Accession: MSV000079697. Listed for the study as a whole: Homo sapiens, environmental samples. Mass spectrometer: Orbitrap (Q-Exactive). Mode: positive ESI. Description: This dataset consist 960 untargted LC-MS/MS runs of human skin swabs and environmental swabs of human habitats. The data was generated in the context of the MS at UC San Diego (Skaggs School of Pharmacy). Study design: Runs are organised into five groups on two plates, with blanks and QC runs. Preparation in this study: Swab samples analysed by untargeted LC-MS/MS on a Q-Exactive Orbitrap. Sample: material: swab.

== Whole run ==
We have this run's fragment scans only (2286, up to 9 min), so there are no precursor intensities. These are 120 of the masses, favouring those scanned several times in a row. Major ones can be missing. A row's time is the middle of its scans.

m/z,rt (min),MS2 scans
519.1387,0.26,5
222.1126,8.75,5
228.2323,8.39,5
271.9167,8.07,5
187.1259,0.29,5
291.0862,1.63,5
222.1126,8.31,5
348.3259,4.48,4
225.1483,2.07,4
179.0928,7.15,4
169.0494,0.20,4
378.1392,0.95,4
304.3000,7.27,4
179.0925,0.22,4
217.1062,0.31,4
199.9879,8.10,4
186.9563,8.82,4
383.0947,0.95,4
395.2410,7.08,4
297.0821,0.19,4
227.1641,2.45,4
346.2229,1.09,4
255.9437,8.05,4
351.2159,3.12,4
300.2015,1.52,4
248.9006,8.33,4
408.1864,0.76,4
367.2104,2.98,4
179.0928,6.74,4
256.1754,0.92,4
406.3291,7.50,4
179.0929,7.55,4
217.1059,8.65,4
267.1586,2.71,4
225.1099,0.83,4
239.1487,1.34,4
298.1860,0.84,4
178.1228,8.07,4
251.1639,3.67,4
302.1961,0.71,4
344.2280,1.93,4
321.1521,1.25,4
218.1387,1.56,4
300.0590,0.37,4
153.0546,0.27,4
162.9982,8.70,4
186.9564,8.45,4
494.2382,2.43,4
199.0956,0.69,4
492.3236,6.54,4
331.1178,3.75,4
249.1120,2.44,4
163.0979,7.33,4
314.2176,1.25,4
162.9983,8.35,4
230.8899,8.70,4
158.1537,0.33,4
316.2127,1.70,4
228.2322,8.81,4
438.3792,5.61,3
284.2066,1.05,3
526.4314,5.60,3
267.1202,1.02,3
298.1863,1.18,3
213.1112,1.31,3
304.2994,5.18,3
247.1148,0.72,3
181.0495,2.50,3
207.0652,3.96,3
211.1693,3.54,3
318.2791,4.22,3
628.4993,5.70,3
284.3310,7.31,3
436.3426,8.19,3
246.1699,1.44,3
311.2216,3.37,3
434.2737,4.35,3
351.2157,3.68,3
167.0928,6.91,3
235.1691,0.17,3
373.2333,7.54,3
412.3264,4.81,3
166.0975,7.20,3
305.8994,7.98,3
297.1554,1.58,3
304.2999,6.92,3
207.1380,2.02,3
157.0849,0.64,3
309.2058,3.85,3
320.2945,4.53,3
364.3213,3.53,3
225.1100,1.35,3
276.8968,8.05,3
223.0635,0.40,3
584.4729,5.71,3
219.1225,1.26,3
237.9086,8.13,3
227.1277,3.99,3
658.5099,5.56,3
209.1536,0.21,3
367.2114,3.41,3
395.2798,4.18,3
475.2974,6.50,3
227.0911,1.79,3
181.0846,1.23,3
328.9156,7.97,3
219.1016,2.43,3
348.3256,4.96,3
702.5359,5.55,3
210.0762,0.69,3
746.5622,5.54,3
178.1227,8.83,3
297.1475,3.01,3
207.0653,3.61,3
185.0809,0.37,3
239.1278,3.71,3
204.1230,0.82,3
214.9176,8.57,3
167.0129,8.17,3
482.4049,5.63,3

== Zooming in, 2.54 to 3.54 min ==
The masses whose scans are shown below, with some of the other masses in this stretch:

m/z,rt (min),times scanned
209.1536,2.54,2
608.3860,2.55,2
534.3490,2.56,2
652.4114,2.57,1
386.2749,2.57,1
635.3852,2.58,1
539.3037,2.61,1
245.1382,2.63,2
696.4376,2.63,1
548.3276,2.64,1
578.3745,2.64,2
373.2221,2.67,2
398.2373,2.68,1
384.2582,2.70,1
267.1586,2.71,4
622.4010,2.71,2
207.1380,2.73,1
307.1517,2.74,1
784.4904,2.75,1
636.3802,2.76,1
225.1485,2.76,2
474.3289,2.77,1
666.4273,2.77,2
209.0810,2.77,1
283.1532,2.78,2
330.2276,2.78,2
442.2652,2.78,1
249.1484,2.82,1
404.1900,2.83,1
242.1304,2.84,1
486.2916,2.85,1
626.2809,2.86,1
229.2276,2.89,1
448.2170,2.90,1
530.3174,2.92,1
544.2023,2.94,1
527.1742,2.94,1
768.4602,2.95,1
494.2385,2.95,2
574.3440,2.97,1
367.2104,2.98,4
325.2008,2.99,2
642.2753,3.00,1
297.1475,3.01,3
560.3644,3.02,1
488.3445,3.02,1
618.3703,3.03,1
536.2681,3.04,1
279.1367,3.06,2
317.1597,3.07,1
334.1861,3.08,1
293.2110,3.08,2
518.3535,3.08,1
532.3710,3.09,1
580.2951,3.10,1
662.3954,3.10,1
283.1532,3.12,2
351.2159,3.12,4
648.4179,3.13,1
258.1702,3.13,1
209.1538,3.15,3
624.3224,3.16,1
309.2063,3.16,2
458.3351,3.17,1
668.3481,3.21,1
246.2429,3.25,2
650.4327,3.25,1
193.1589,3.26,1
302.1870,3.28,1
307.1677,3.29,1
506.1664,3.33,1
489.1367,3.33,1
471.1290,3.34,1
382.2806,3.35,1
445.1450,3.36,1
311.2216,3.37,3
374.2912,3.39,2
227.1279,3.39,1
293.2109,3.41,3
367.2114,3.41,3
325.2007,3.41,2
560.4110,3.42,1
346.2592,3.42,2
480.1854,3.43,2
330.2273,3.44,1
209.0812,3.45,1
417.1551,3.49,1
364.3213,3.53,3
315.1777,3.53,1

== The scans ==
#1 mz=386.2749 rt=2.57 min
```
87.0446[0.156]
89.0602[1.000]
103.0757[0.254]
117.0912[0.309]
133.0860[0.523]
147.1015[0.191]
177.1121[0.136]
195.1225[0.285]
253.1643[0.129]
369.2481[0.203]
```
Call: Likely formula C17H36O8 ([M+NH4]+, ion C17H40NO8+). Estimated probability 0.91.
Candidates for C17H36O8 [M+NH4]+, with the chance of each:
- CC(O)COC(C)COC(C)COCCOCCOCCOCCO (in silico): 7%
- CC(CO)OCC(C)OCC(C)OCCOCCOCCOCCO (in silico): 6%
- none of these: 87%
Fragment ions:
- 369.2481 = C17H37O8+
- 253.1643 = C11H25O6+
- 195.1225 = C8H19O5+
- 177.1121 = C8H17O4+
- 147.1015 = C7H15O3+
- 117.0912 = C6H13O2+
- 103.0757 = C5H11O2+
- 89.0602 = C4H9O2+
- 87.0446 = C4H7O2+

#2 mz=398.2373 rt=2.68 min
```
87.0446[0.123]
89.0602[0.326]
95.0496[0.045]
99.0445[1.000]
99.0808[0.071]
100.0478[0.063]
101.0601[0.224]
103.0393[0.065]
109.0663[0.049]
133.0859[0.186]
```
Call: Fragments with one fitting formula: 103.0393 C4H7O3+, 101.0601 C5H9O2+, 99.0808 C6H11O+, 99.0445 C5H7O2+, 89.0602 C4H9O2+, 87.0446 C4H7O2+. Commonly read as 89.0602 (polyethylene glycol unit), though other structures fit. Ranked ion formulas (unconfirmed): C17H36NO9+ 0.19.

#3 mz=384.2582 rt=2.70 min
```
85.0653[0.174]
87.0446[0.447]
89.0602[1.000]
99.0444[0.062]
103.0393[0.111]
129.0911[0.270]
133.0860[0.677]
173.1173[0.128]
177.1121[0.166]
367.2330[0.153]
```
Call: Likely formula C17H34O8 ([M+NH4]+, ion C17H38NO8+). Estimated probability 0.95.
Candidates for C17H34O8 [M+NH4]+, with the chance of each:
- C=CCOCCOCCOCCOCCOCCOCCOCCO: 25%
- 1,4,7,10,13,16,19,22-octaoxacyclopentacosane, C1COCCOCCOCCOCCOCCOCCOCCOC1: 5%
- none of these: 70%
Fragment ions:
- 367.2330 = C17H35O8+
- 177.1121 = C8H17O4+
- 173.1173 = C9H17O3+
- 129.0911 = C7H13O2+
- 103.0393 = C4H7O3+
- 99.0444 = C5H7O2+
- 89.0602 = C4H9O2+
- 87.0446 = C4H7O2+
- 85.0653 = C5H9O+

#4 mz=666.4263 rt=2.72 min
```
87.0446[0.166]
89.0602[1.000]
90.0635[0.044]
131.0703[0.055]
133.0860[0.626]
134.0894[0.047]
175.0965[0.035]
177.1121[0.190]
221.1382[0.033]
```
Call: Likely formula C29H60O15 ([M+NH4]+, ion C29H64NO15+). Estimated probability 0.83.
Candidates for C29H60O15 [M+NH4]+, with the chance of each:
- COCCOCCOCCOCCOCCOCCOCCOCCOCCOCCOCCOCCOCCOCCO: 16%
- OCCOCCOCCOCCOCCOCCOCCCOCCOCCOCCOCCOCCOCCOCCO (in silico): 6%
- none of these: 78%
Fragment ions:
- 177.1121 = C8H17O4+
- 131.0703 = C6H11O3+
- 89.0602 = C4H9O2+
- 87.0446 = C4H7O2+

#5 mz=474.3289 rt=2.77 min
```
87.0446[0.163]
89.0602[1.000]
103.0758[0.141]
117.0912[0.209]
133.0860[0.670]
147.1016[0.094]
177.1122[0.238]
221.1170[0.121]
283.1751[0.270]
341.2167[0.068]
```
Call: Likely formula C21H44O10 ([M+NH4]+, ion C21H48NO10+). Estimated probability 0.96.
Candidates for C21H44O10 [M+NH4]+, with the chance of each:
- CC(CO)OCC(C)OCC(C)OCCOCCOCCOCCOCCOCCO (in silico): 15%
- CC(O)COC(C)COC(C)COCCOCCOCCOCCOCCOCCO (in silico): 4%
- none of these: 81%
Fragment ions:
- 341.2167 = C15H33O8+
- 283.1751 = C12H27O7+
- 221.1170 = C13H17O3+
- 177.1122 = C8H17O4+
- 147.1016 = C7H15O3+
- 117.0912 = C6H13O2+
- 103.0758 = C5H11O2+
- 89.0602 = C4H9O2+
- 87.0446 = C4H7O2+

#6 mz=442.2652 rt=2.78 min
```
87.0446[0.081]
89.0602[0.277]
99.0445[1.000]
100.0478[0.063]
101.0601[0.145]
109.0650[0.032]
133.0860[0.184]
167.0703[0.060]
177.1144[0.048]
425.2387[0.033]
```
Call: Likely formula C19H36O10 ([M+NH4]+, ion C19H40NO10+). Estimated probability 0.94.
Candidates for C19H36O10 [M+NH4]+, with the chance of each:
- C=CC(=O)OCCOCCOCCOCCOCCOCCOCCOCCO: 22%
- none of these: 78%
Fragment ions:
- 167.0703 = C9H11O3+
- 101.0601 = C5H9O2+
- 99.0445 = C5H7O2+
- 89.0602 = C4H9O2+
- 87.0446 = C4H7O2+

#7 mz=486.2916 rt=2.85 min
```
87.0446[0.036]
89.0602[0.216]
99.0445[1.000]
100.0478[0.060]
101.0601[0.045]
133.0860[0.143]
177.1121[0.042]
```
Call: [M+NH4]+ of C21H40O11; best candidate, uncertain: C=CC(=O)OCCOCCOCCOCCOCCOCCOCCOCCOCCO. Estimated probability 0.66.
Candidates for C21H40O11 [M+NH4]+, with the chance of each:
- C=CC(=O)OCCOCCOCCOCCOCCOCCOCCOCCOCCO: 66%
- COC=C(C)C(=O)OCCOCCOCCOCCOCCOCCOCCOCCO: 6%
- none of these: 28%
Fragment ions:
- 177.1121 = C8H17O4+
- 101.0601 = C5H9O2+
- 99.0445 = C5H7O2+
- 89.0602 = C4H9O2+

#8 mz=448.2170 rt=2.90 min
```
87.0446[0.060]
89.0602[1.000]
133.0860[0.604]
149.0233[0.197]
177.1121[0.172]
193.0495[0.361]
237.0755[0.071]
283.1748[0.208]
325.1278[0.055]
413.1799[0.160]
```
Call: Likely formula C20H30O10 ([M+NH4]+, ion C20H34NO10+). Estimated probability 0.94. Class: Benzene and substituted derivatives.
Candidates for C20H30O10 [M+NH4]+, with the chance of each:
- O=C(OCCOCCOCCO)c1ccccc1C(=O)OCCOCCOCCO: 43%
- O=C(OCCOCCOCCO)c1ccc(C(=O)OCCOCCOCCO)cc1: 6%
- O=C(OCCOCCO)c1ccccc1C(=O)OCCOCCOCCOCCO (in silico): 5%
- none of these: 46%
Fragment ions:
- 413.1799 = C20H29O9+
- 283.1748 = C12H27O7+
- 237.0755 = C12H13O5+
- 193.0495 = C10H9O4+
- 177.1121 = C8H17O4+
- 149.0233 = C8H5O3+
- 89.0602 = C4H9O2+
- 87.0446 = C4H7O2+

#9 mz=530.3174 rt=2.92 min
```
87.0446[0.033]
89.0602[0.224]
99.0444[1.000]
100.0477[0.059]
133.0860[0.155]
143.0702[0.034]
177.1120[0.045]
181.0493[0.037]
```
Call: [M+NH4]+ of C23H44O12; best candidate, uncertain: C=CC(=O)OCCOCCOCCOCCOCCOCCOCCOCCOCCOCCO. Estimated probability 0.64.
Candidates for C23H44O12 [M+NH4]+, with the chance of each:
- C=CC(=O)OCCOCCOCCOCCOCCOCCOCCOCCOCCOCCO: 64%
- none of these: 36%
Fragment ions:
- 177.1120 = C8H17O4+
- 99.0444 = C5H7O2+
- 89.0602 = C4H9O2+

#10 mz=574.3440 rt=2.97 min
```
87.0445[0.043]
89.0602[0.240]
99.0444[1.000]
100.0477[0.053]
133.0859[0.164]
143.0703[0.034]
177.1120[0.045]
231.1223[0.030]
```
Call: Likely C=CC(=O)OCCOCCOCCOCCOCCOCCOCCOCCOCCOCCOCCO (C25H48O13, [M+NH4]+). Estimated probability 0.74.
Candidates for C25H48O13 [M+NH4]+, with the chance of each:
- C=CC(=O)OCCOCCOCCOCCOCCOCCOCCOCCOCCOCCOCCO: 74%
- none of these: 26%
Fragment ions:
- 177.1120 = C8H17O4+
- 99.0444 = C5H7O2+
- 89.0602 = C4H9O2+
- 87.0445 = C4H7O2+

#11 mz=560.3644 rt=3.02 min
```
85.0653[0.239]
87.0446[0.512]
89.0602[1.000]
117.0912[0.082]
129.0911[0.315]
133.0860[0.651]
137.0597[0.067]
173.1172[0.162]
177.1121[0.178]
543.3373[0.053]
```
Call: Likely formula C25H50O12 ([M+NH4]+, ion C25H54NO12+). Estimated probability 0.95.
Candidates for C25H50O12 [M+NH4]+, with the chance of each:
- C=CCOCCOCCOCCOCCOCCOCCOCCOCCOCCOCCOCCO: 44%
- CC(C)(C)OC(=O)CCOCCOCCOCCOCCOCCOCCOCCOCCOCCO: 5%
- C=C(C)OCCOCCOCCOCCOCCOCCOCCOCCOCCOCCOCCO (in silico): 3%
- none of these: 48%
Fragment ions:
- 543.3373 = C25H51O12+
- 177.1121 = C8H17O4+
- 173.1172 = C9H17O3+
- 137.0597 = C8H9O2+
- 129.0911 = C7H13O2+
- 117.0912 = C6H13O2+
- 89.0602 = C4H9O2+
- 87.0446 = C4H7O2+
- 85.0653 = C5H9O+

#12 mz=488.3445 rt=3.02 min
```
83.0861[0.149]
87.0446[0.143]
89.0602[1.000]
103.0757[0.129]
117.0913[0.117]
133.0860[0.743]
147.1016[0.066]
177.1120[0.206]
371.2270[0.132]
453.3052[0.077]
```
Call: Likely formula C22H46O10 ([M+NH4]+, ion C22H50NO10+). Estimated probability 0.94.
Candidates for C22H46O10 [M+NH4]+, with the chance of each:
- CCCCC(O)COCCOCCOCCOCCOCCOCCOCCOCCO: 17%
- CC(C)CC(O)COCCOCCOCCOCCOCCOCCOCCOCCO: 4%
- CCC(C)C(O)COCCOCCOCCOCCOCCOCCOCCOCCO: 4%
- CCCCOCCOCCOCCOCCOCCOCCOCCOCCOCCO: 4%
- none of these: 71%
Fragment ions:
- 453.3052 = C22H45O9+
- 371.2270 = C16H35O9+
- 177.1120 = C8H17O4+
- 147.1016 = C7H15O3+
- 117.0913 = C6H13O2+
- 103.0757 = C5H11O2+
- 89.0602 = C4H9O2+
- 87.0446 = C4H7O2+
- 83.0861 = C6H11+

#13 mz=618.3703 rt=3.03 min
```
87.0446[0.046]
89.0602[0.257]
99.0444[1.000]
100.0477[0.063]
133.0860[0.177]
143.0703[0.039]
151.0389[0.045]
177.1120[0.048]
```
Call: [M+NH4]+ of C27H52O14; best candidate, uncertain: C=CC(=O)OCCOCCOCCOCCOCCOCCOCCOCCOCCOCCOCCOCCO. Estimated probability 0.50.
Candidates for C27H52O14 [M+NH4]+, with the chance of each:
- C=CC(=O)OCCOCCOCCOCCOCCOCCOCCOCCOCCOCCOCCOCCO: 50%
- none of these: 50%
Fragment ions:
- 177.1120 = C8H17O4+
- 151.0389 = C8H7O3+
- 99.0444 = C5H7O2+
- 89.0602 = C4H9O2+
- 87.0446 = C4H7O2+

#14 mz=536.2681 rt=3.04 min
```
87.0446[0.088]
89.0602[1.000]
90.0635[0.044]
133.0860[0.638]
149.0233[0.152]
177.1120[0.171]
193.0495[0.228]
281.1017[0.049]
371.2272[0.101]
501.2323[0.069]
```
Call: Likely formula C24H38O12 ([M+NH4]+, ion C24H42NO12+). Estimated probability 0.98. Class: Benzene and substituted derivatives.
Candidates for C24H38O12 [M+NH4]+, with the chance of each:
- O=C(O)c1ccccc1C(=O)OCCOCCOCCOCCOCCOCCOCCOCCO (in silico): 16%
- O=C(OCCOCCOCCOCCO)c1ccccc1C(=O)OCCOCCOCCOCCO: 3%
- none of these: 81%
Fragment ions:
- 501.2323 = C24H37O11+
- 371.2272 = C16H35O9+
- 281.1017 = C14H17O6+
- 193.0495 = C10H9O4+
- 177.1120 = C8H17O4+
- 149.0233 = C8H5O3+
- 89.0602 = C4H9O2+
- 87.0446 = C4H7O2+

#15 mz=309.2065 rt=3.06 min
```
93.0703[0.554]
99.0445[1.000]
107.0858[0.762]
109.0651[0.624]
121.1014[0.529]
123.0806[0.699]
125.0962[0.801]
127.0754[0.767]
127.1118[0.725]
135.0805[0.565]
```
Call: Ion formula C18H29O4+; adduct and structure open. Estimated probability 1.00.
Fragment ions:
- 135.0805 = C9H11O+
- 127.1118 = C8H15O+
- 127.0754 = C7H11O2+
- 125.0962 = C8H13O+
- 123.0806 = C8H11O+
- 121.1014 = C9H13+
- 109.0651 = C7H9O+
- 107.0858 = C8H11+
- 99.0445 = C5H7O2+
- 93.0703 = C7H9+

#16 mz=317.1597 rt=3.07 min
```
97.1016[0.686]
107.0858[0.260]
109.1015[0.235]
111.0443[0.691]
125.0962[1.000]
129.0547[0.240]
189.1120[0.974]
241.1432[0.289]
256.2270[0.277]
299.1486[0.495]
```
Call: Ion formula C15H25O7+; adduct and structure open. Estimated probability 0.93.
Fragment ions:
- 299.1486 = C15H23O6+
- 241.1432 = C13H21O4+
- 189.1120 = C9H17O4+
- 129.0547 = C6H9O3+
- 125.0962 = C8H13O+
- 111.0443 = C6H7O2+
- 109.1015 = C8H13+
- 107.0858 = C8H11+
- 97.1016 = C7H13+

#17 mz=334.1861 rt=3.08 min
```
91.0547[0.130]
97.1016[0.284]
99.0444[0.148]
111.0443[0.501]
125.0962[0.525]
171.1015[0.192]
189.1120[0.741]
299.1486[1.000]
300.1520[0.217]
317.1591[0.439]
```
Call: Likely formula C15H24O7 ([M+NH4]+, ion C15H28NO7+). Estimated probability 0.97.
Candidates for C15H24O7 [M+NH4]+, with the chance of each:
- O=C(O)CCCCCCCC(=O)OC1COC2C(O)COC12 (in silico): 13%
- none of these: 87%
Fragment ions:
- 317.1591 = C15H25O7+
- 299.1486 = C15H23O6+
- 189.1120 = C9H17O4+
- 171.1015 = C9H15O3+
- 125.0962 = C8H13O+
- 111.0443 = C6H7O2+
- 99.0444 = C5H7O2+
- 97.1016 = C7H13+
- 91.0547 = C7H7+

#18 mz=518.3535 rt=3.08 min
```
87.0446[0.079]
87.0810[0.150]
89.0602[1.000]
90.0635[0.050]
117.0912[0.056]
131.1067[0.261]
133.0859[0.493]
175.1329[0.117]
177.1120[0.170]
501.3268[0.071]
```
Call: Likely formula C23H48O11 ([M+NH4]+, ion C23H52NO11+). Estimated probability 0.99.
Candidates for C23H48O11 [M+NH4]+, with the chance of each:
- CCCOCCOCCOCCOCCOCCOCCOCCOCCOCCOCCO: 22%
- CC(C)OCCOCCOCCOCCOCCOCCOCCOCCOCCOCCO: 18%
- none of these: 60%
Fragment ions:
- 501.3268 = C23H49O11+
- 177.1120 = C8H17O4+
- 175.1329 = C9H19O3+
- 131.1067 = C7H15O2+
- 117.0912 = C6H13O2+
- 89.0602 = C4H9O2+
- 87.0810 = C5H11O+
- 87.0446 = C4H7O2+

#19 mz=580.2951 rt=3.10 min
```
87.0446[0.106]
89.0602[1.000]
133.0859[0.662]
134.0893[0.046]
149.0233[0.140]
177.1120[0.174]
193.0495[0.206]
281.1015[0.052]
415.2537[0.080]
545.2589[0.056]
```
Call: Likely formula C26H42O13 ([M+NH4]+, ion C26H46NO13+). Estimated probability 0.97.
Candidates for C26H42O13 [M+NH4]+, with the chance of each:
- O=C(O)c1ccccc1C(=O)OCCOCCOCCOCCOCCOCCOCCOCCOCCO (in silico): 16%
- none of these: 84%
Fragment ions:
- 545.2589 = C26H41O12+
- 415.2537 = C18H39O10+
- 281.1015 = C14H17O6+
- 193.0495 = C10H9O4+
- 177.1120 = C8H17O4+
- 149.0233 = C8H5O3+
- 89.0602 = C4H9O2+
- 87.0446 = C4H7O2+

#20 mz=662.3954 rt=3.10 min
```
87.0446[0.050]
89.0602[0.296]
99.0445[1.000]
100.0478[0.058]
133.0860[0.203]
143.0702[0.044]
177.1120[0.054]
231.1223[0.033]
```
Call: Likely formula C29H56O15 ([M+NH4]+, ion C29H60NO15+). Estimated probability 0.99.
Candidates for C29H56O15 [M+NH4]+, with the chance of each:
- C=CC(=O)OCCOCCOCCOCCOCCOCCOCCOCCOCCOCCOCCOCCOCCO: 36%
- none of these: 64%
Fragment ions:
- 177.1120 = C8H17O4+
- 143.0702 = C7H11O3+
- 99.0445 = C5H7O2+
- 89.0602 = C4H9O2+
- 87.0446 = C4H7O2+

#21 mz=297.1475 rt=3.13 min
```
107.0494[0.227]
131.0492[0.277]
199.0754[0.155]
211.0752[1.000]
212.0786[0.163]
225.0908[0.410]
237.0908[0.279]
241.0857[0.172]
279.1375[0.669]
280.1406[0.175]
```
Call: Likely formula C19H20O3 ([M+H]+, ion C19H21O3+). Estimated probability 0.97.
Candidates for C19H20O3 [M+H]+, with the chance of each:
- Acerogenin L, O=C1CCCCc2ccc(cc2)Oc2cc(ccc2O)CC1: 6%
- Oc1ccc2cc1Oc1ccc(cc1)CCC(O)CCC=C2 (in silico): 4%
- none of these: 90%
Fragment ions:
- 279.1375 = C19H19O2+
- 241.0857 = C15H13O3+
- 237.0908 = C16H13O2+
- 225.0908 = C15H13O2+
- 211.0752 = C14H11O2+
- 199.0754 = C13H11O2+
- 131.0492 = C9H7O+
- 107.0494 = C7H7O+

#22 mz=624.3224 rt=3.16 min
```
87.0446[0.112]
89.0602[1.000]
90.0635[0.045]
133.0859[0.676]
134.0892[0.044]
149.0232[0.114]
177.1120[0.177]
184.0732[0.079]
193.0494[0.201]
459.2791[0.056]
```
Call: Likely formula C28H46O14 ([M+NH4]+, ion C28H50NO14+). Estimated probability 0.98.
Candidates for C28H46O14 [M+NH4]+, with the chance of each:
- O=C(O)c1ccccc1C(=O)OCCOCCOCCOCCOCCOCCOCCOCCOCCOCCO (in silico): 11%
- none of these: 89%
Fragment ions:
- 459.2791 = C20H43O11+
- 193.0494 = C10H9O4+
- 177.1120 = C8H17O4+
- 149.0232 = C8H5O3+
- 89.0602 = C4H9O2+
- 87.0446 = C4H7O2+

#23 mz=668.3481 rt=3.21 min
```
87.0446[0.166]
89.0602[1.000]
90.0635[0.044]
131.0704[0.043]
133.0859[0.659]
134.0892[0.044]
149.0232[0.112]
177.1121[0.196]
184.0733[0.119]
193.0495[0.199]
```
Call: Ranked ion formulas (unconfirmed): C30H54NO15+ 0.79. Under C30H54NO15+: assigned ions: 193.0495 C10H9O4+, 177.1121 C8H17O4+, 149.0232 C8H5O3+, 131.0704 C6H11O3+, 89.0602 C4H9O2+, 87.0446 C4H7O2+.

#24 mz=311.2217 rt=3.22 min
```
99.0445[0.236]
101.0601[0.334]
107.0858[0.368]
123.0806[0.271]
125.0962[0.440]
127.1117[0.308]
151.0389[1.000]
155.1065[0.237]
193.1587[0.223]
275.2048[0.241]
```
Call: Ion formula C18H31O4+; adduct and structure open. Estimated probability 0.99.
Fragment ions:
- 193.1587 = C13H21O+
- 155.1065 = C9H15O2+
- 151.0389 = C8H7O3+
- 127.1117 = C8H15O+
- 125.0962 = C8H13O+
- 123.0806 = C8H11O+
- 107.0858 = C8H11+
- 101.0601 = C5H9O2+
- 99.0445 = C5H7O2+

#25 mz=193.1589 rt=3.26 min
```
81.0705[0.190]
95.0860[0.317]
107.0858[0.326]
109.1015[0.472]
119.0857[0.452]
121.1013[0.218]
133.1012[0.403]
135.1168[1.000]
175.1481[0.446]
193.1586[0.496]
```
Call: Ion formula C13H21O+; adduct and structure open. Estimated probability 1.00.
Fragment ions:
- 193.1586 = C13H21O+ precursor
- 175.1481 = C13H19+
- 135.1168 = C10H15+
- 121.1013 = C9H13+
- 119.0857 = C9H11+
- 109.1015 = C8H13+
- 107.0858 = C8H11+
- 95.0860 = C7H11+
- 81.0705 = C6H9+

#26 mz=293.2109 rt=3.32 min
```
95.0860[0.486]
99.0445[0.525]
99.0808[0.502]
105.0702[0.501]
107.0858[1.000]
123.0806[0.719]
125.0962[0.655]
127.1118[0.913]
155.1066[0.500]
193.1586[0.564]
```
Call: Ion formula C18H29O3+; adduct and structure open. Estimated probability 1.00.
Fragment ions:
- 193.1586 = C13H21O+
- 155.1066 = C9H15O2+
- 127.1118 = C8H15O+
- 125.0962 = C8H13O+
- 123.0806 = C8H11O+
- 107.0858 = C8H11+
- 105.0702 = C8H9+
- 99.0808 = C6H11O+
- 99.0445 = C5H7O2+
- 95.0860 = C7H11+

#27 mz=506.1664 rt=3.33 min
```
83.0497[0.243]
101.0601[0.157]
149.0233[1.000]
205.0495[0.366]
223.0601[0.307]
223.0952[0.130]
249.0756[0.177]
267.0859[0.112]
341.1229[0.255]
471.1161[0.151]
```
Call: Likely formula C24H24O11 ([M+NH4]+, ion C24H28NO11+). Estimated probability 0.79.
Fragment ions:
- 341.1229 = C16H21O8+
- 267.0859 = C13H15O6+
- 249.0756 = C13H13O5+
- 223.0601 = C11H11O5+
- 205.0495 = C11H9O4+
- 149.0233 = C8H5O3+
- 101.0601 = C5H9O2+
- 83.0497 = C5H7O+

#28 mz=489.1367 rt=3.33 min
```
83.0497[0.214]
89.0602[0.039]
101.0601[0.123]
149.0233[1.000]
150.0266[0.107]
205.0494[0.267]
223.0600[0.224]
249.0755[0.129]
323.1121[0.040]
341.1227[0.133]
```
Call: Fragments with one fitting formula: 101.0601 C5H9O2+, 83.0497 C5H7O+. Ranked ion formulas (unconfirmed): C19H25N2O13+ 0.12.

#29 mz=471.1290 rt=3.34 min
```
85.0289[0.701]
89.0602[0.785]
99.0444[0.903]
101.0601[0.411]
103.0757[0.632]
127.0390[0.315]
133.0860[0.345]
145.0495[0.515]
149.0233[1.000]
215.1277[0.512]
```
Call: Ranked ion formulas (unconfirmed): C24H23O10+ 0.82. Under C24H23O10+: fragments: 149.0233 C8H5O3+, 145.0495 C6H9O4+, 127.0390 C6H7O3+, 103.0757 C5H11O2+, 101.0601 C5H9O2+, 99.0444 C5H7O2+, 89.0602 C4H9O2+, 85.0289 C4H5O2+.

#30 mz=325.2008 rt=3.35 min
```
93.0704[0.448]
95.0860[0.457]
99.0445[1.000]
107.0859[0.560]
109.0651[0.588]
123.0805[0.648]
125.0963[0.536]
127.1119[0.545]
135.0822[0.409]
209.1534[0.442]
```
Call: Likely formula C18H28O5 ([M+H]+, ion C18H29O5+). Estimated probability 0.85.
Candidates for C18H28O5 [M+H]+, with the chance of each:
- Hymeglusin, CC(=CC(=O)O)C=C(C)CC(C)CCCCC1OC(=O)C1CO: 9%
- CC12CC3OCCCC3OC1CC1OC3CCCOC3CC1O2: 5%
- none of these: 86%
Fragment ions:
- 209.1534 = C13H21O2+
- 127.1119 = C8H15O+
- 125.0963 = C8H13O+
- 123.0805 = C8H11O+
- 109.0651 = C7H9O+
- 107.0859 = C8H11+
- 99.0445 = C5H7O2+
- 95.0860 = C7H11+
- 93.0704 = C7H9+

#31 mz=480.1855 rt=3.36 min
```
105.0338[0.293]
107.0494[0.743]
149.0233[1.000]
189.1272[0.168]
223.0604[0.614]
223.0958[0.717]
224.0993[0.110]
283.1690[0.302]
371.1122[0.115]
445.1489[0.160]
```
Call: Likely formula C23H26O10 ([M+NH4]+, ion C23H30NO10+). Estimated probability 0.95.
Fragment ions:
- 445.1489 = C23H25O9+
- 371.1122 = C20H19O7+
- 283.1690 = C19H23O2+
- 223.0958 = C12H15O4+
- 223.0604 = C11H11O5+
- 189.1272 = C13H17O+
- 149.0233 = C8H5O3+
- 107.0494 = C7H7O+
- 105.0338 = C7H5O+

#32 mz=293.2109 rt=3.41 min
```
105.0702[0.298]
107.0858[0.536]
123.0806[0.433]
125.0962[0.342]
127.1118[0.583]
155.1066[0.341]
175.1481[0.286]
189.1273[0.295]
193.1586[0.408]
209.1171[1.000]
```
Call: Ion formula C18H29O3+; adduct and structure open. Estimated probability 0.99.
Fragment ions:
- 209.1171 = C12H17O3+
- 193.1586 = C13H21O+
- 189.1273 = C13H17O+
- 175.1481 = C13H19+
- 155.1066 = C9H15O2+
- 127.1118 = C8H15O+
- 125.0962 = C8H13O+
- 123.0806 = C8H11O+
- 107.0858 = C8H11+
- 105.0702 = C8H9+

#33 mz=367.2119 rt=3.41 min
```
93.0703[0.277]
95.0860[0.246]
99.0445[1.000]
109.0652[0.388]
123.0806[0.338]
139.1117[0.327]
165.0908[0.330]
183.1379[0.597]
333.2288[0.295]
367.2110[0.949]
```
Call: Best ion formula, uncertain: C20H31O6+. Estimated probability 0.75.
Fragment ions:
- 367.2110 = C20H31O6+ precursor
- 183.1379 = C11H19O2+
- 165.0908 = C10H13O2+
- 139.1117 = C9H15O+
- 123.0806 = C8H11O+
- 109.0652 = C7H9O+
- 99.0445 = C5H7O2+
- 95.0860 = C7H11+
- 93.0703 = C7H9+

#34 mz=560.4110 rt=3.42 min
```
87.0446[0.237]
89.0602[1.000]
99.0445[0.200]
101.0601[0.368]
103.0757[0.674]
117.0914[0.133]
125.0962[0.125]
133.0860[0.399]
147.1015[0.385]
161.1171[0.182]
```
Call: Fragments with one fitting formula: 147.1015 C7H15O3+, 125.0962 C8H13O+, 117.0914 C6H13O2+, 103.0757 C5H11O2+, 101.0601 C5H9O2+, 99.0445 C5H7O2+, 89.0602 C4H9O2+, 87.0446 C4H7O2+. Commonly read as 89.0602 (polyethylene glycol unit), though other structures fit.

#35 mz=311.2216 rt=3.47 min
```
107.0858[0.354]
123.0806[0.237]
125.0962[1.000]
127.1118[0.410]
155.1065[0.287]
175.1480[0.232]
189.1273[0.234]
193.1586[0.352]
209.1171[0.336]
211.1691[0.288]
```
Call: Ion formula C18H31O4+; adduct and structure open. Estimated probability 1.00.
Fragment ions:
- 211.1691 = C13H23O2+
- 209.1171 = C12H17O3+
- 193.1586 = C13H21O+
- 175.1480 = C13H19+
- 155.1065 = C9H15O2+
- 127.1118 = C8H15O+
- 125.0962 = C8H13O+
- 123.0806 = C8H11O+
- 107.0858 = C8H11+

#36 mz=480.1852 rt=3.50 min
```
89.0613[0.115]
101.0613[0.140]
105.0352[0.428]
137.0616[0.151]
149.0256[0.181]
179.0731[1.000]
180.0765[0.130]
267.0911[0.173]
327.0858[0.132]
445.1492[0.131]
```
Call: Best ion formula, uncertain: C23H30NO10+. Estimated probability 0.50.
Fragment ions:
- 445.1492 = C23H25O9+
- 179.0731 = C13H9N+•

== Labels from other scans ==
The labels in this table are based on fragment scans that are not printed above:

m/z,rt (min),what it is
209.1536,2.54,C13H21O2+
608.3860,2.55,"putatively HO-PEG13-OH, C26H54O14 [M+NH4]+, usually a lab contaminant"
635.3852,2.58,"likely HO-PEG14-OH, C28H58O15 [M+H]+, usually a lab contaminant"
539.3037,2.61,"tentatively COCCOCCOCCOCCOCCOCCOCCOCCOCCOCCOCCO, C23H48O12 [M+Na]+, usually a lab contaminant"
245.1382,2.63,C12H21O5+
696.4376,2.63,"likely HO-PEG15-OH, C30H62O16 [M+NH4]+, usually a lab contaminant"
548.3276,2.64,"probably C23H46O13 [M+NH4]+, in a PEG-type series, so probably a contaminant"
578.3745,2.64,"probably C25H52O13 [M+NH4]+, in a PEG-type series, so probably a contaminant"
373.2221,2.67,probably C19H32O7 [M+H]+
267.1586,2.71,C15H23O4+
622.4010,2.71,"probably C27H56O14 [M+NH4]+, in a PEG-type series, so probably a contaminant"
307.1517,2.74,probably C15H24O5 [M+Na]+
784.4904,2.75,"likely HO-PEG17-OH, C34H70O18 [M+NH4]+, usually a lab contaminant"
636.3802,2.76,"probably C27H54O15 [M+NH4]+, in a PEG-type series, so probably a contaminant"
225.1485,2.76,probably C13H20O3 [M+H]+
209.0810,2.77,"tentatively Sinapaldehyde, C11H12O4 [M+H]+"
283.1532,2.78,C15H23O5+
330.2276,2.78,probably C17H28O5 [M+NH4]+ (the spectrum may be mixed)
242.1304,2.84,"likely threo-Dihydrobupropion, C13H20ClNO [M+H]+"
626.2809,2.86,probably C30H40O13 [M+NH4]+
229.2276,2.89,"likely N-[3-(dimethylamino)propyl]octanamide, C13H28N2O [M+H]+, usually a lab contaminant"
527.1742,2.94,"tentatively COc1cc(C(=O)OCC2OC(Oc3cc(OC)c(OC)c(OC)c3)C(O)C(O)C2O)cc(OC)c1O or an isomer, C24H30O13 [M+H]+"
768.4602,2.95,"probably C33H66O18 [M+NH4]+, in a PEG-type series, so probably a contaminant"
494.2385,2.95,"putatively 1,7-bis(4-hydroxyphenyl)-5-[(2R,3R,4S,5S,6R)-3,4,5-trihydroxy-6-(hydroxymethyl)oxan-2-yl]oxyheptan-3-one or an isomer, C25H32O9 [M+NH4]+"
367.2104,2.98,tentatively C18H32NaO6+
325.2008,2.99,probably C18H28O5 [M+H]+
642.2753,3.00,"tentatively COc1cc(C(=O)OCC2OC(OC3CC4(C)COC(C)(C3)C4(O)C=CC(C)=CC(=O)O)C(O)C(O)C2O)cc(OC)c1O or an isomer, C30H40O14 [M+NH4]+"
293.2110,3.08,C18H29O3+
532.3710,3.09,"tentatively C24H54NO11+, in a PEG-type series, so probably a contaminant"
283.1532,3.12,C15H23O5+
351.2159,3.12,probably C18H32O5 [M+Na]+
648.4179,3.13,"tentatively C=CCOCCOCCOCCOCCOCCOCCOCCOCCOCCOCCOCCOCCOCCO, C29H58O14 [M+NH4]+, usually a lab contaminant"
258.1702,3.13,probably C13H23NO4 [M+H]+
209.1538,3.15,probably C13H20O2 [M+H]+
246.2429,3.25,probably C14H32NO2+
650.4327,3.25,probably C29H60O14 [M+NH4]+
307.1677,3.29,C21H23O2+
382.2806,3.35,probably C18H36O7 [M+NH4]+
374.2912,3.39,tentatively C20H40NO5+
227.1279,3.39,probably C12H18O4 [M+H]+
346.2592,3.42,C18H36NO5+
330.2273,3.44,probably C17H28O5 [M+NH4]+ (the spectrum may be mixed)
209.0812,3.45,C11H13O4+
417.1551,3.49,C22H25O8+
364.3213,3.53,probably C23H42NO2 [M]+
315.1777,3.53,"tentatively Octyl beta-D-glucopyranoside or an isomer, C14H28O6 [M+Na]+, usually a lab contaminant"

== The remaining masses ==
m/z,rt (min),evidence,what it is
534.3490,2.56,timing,"probably [M+NH4]+ of the molecule that gives 539.3037 (tentatively COCCOCCOCCOCCOCCOCCOCCOCCOCCOCCOCCO), usually a lab contaminant"
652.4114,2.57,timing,"probably [M+NH4]+ of the molecule that gives 635.3852 (likely HO-PEG14-OH), usually a lab contaminant"
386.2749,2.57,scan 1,probably C17H36O8 [M+NH4]+
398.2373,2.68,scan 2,not assigned
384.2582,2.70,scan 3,"probably C17H34O8 [M+NH4]+, in a PEG-type series, so probably a contaminant"
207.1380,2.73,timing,probably [M+H-H2O]+ of the molecule that gives 225.1485 (C13H20O3)
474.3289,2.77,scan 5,probably C21H44O10 [M+NH4]+
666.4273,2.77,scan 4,"probably C29H60O15 [M+NH4]+, in a PEG-type series, so probably a contaminant"
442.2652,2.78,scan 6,"probably C19H36O10 [M+NH4]+, in a PEG-type series, so probably a contaminant"
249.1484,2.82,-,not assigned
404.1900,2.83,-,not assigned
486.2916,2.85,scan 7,"tentatively C=CC(=O)OCCOCCOCCOCCOCCOCCOCCOCCOCCO, C21H40O11 [M+NH4]+, usually a lab contaminant"
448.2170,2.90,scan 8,probably C20H30O10 [M+NH4]+
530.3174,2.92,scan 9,"tentatively C=CC(=O)OCCOCCOCCOCCOCCOCCOCCOCCOCCOCCO, C23H44O12 [M+NH4]+, usually a lab contaminant"
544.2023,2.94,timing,probably [M+NH4]+ of the molecule that gives 527.1742 (C24H30O13)
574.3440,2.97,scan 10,"likely C=CC(=O)OCCOCCOCCOCCOCCOCCOCCOCCOCCOCCOCCO, C25H48O13 [M+NH4]+, usually a lab contaminant"
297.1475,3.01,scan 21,probably C19H20O3 [M+H]+
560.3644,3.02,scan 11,"probably C25H50O12 [M+NH4]+, in a PEG-type series, so probably a contaminant"
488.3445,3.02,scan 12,"probably C22H46O10 [M+NH4]+, in a PEG-type series, so probably a contaminant"
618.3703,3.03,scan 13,"tentatively C=CC(=O)OCCOCCOCCOCCOCCOCCOCCOCCOCCOCCOCCOCCO, C27H52O14 [M+NH4]+, usually a lab contaminant"
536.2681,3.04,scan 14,probably C24H38O12 [M+NH4]+
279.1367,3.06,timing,probably [M+H-H2O]+ of the molecule that gives 297.1475 (C19H20O3)
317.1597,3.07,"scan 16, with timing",probably [M+H]+ of the molecule that gives 334.1861 (C15H24O7)
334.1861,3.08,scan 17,probably C15H24O7 [M+NH4]+
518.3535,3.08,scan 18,probably C23H48O11 [M+NH4]+
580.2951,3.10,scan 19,probably C26H42O13 [M+NH4]+
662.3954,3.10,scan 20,"probably C29H56O15 [M+NH4]+, in a PEG-type series, so probably a contaminant"
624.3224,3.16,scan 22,probably C28H46O14 [M+NH4]+
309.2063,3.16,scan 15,C18H29O4+
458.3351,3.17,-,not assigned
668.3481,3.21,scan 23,not assigned
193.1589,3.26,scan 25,C13H21O+
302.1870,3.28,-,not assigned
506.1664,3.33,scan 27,probably C24H24O11 [M+NH4]+
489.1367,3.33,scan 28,not assigned
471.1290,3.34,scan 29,not assigned
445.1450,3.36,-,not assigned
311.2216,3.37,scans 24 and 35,C18H31O4+
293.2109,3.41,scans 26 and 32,C18H29O3+
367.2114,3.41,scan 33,tentatively C20H31O6+
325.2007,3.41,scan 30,probably C18H28O5 [M+H]+
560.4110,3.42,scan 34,not assigned
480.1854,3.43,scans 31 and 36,probably C23H26O10 [M+NH4]+

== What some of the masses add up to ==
- At 2.58 min, 2 masses probably come from one molecule, likely HO-PEG14-OH (C28H58O15), usually a lab contaminant: 635.3852 [M+H]+ and 652.4114 [M+NH4]+.
- At 2.61 min, 2 masses probably come from one molecule, tentatively COCCOCCOCCOCCOCCOCCOCCOCCOCCOCCOCCO (C23H48O12), usually a lab contaminant: 539.3037 [M+Na]+ and 534.3490 [M+NH4]+.
- At 2.76 min, 2 masses probably come from one molecule, C13H20O3: 225.1485 [M+H]+ and 207.1380 [M+H-H2O]+.
- At 2.94 min, 2 masses probably come from one molecule, tentatively COc1cc(C(=O)OCC2OC(Oc3cc(OC)c(OC)c(OC)c3)C(O)C(O)C2O)cc(OC)c1O or an isomer (C24H30O13): 527.1742 [M+H]+ and 544.2023 [M+NH4]+.
- At 3.01 min, 2 masses probably come from one molecule, C19H20O3: 297.1475 [M+H]+ and 279.1367 [M+H-H2O]+.
- At 3.08 min, 2 masses probably come from one molecule, C15H24O7: 334.1861 [M+NH4]+ and 317.1597 [M+H]+.